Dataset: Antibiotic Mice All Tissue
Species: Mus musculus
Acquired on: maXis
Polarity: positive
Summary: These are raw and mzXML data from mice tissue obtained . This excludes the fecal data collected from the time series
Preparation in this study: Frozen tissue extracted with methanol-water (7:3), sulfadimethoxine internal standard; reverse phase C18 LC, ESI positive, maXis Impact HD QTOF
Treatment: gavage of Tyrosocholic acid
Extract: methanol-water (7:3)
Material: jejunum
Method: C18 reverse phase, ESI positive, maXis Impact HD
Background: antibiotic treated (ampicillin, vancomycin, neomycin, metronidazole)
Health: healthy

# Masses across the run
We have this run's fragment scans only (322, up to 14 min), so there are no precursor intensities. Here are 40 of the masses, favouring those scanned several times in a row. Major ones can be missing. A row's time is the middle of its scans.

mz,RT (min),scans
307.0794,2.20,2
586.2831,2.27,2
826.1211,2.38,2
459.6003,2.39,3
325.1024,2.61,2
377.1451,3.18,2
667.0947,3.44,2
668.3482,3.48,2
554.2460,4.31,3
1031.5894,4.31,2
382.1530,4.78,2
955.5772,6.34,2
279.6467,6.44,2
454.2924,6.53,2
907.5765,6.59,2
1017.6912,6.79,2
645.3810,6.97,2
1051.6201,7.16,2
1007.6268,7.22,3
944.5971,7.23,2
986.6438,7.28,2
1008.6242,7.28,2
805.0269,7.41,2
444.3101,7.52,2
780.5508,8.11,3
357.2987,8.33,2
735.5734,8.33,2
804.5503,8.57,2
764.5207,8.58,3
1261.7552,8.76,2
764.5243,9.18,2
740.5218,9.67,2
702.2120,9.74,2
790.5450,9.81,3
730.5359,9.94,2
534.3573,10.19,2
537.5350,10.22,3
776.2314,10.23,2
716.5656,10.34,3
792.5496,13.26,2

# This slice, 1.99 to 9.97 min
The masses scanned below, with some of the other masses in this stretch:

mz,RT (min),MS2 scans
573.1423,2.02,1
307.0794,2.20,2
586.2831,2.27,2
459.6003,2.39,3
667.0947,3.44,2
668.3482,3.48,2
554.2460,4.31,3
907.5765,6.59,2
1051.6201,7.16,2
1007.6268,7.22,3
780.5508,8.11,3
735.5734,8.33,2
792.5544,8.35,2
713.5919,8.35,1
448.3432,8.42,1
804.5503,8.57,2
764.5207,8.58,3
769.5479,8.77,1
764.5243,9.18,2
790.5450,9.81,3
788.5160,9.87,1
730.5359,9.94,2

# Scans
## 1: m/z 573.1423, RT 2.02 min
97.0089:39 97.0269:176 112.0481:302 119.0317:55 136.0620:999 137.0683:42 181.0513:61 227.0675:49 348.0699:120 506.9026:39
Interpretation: [M+H]+ of C19H25N8O11P; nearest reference Nc1ccn(C2OC(CO)C(OP(=O)(O)OCC3OC(n4cnc5c(N)ncnc54)C(O)C3O)C2O)c(=O)n1, or a close isomer.

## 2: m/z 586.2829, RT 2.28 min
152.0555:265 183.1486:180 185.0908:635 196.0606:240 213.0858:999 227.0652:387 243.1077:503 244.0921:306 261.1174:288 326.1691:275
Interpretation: Likely formula C24H39N7O10 ([M+H]+, ion C24H40N7O10+). Confidence 0.97.
Annotated peaks: m/z 183.1486 C10H19N2O+; m/z 185.0908 C8H13N2O3+; m/z 213.0858 C9H13N2O4+; m/z 326.1691 C15H24N3O5+
Structure candidates for C24H39N7O10 [M+H]+, most likely first: CC(C)CC(NC(=O)C1CCCN1C(=O)C(N)CC(=O)O)C(=O)NC(CCC(N)=O)C(=O)NC(CC(N)=O)C(=O)O (in silico), p=0.12; not listed, p=0.88

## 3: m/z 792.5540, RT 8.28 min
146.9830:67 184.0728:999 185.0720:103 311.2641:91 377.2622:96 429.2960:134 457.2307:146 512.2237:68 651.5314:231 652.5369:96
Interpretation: Tentative composition C45H79NO8P+. Confidence 0.76.
Annotated peaks: m/z 146.9830 C4H4O4P+; m/z 457.2307 C23H38O7P+

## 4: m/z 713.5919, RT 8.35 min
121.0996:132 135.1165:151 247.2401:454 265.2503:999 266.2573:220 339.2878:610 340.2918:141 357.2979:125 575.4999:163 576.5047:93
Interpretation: The ion is C42H81O8+. A better scan would help confirm this. Confidence 0.97.
Annotated peaks: m/z 121.0996 C9H13+; m/z 135.1165 C10H15+; m/z 247.2401 C18H31+; m/z 265.2503 C18H33O+; m/z 339.2878 C21H39O3+; m/z 357.2979 C21H41O4+

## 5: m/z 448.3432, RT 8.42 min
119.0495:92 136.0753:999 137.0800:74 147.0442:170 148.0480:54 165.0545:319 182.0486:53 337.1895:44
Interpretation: The ion is C27H46NO4+. Confidence 1.00.
Annotated peaks: m/z 119.0495 C8H7O+; m/z 136.0753 C8H10NO+; m/z 147.0442 C9H7O2+; m/z 165.0545 C9H9O3+

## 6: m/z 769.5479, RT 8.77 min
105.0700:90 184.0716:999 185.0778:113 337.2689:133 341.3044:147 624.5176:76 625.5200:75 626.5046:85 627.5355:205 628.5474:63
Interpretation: Likely formula C42H74NO8P ([M+NH4]+, ion C42H78N2O8P+). Confidence 0.76.
Annotated peaks: m/z 105.0700 C8H9+; m/z 337.2689 C16H37N2O5+

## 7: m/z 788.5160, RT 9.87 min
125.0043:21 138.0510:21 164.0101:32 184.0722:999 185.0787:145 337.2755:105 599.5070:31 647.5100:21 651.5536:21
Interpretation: Precursor ion composition C45H75NO8P+; no structure assigned.

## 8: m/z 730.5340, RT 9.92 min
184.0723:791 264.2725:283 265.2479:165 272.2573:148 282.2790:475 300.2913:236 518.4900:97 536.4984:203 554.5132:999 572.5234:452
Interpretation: Fragments are those of a phosphatidylcholine. Mass fits PC 32:2, C40H76NO8P, as [M+H]+.
Annotated peaks: m/z 272.2573 C16H34NO2+; m/z 282.2790 C18H36NO+; m/z 300.2913 C18H38NO2+; m/z 518.4900 C34H64NO2+; m/z 554.5132 C34H68NO4+ (loss of C6H9O4P); m/z 572.5234 C34H70NO5+ (loss of C6H7O3P)

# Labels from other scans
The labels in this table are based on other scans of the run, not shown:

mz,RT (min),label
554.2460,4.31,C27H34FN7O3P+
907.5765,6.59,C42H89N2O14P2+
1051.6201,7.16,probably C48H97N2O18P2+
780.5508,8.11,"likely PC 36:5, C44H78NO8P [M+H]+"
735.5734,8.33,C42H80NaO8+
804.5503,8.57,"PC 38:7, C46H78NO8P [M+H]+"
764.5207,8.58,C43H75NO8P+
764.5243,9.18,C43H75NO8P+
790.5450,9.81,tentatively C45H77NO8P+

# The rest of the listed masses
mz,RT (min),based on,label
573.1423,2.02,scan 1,"tentatively Nc1ccn(C2OC(CO)C(OP(=O)(O)OCC3OC(n4cnc5c(N)ncnc54)C(O)C3O)C2O)c(=O)n1 or an isomer, C19H25N8O11P [M+H]+"
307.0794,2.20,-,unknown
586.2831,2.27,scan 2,probably C24H39N7O10 [M+H]+
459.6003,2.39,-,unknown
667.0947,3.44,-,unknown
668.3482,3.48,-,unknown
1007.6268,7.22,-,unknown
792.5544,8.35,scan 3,tentatively C45H79NO8P+
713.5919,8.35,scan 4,probably C42H81O8+
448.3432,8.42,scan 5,C27H46NO4+
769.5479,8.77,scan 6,probably C42H74NO8P [M+NH4]+
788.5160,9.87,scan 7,C45H75NO8P+
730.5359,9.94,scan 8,"PC 32:2, C40H76NO8P [M+H]+"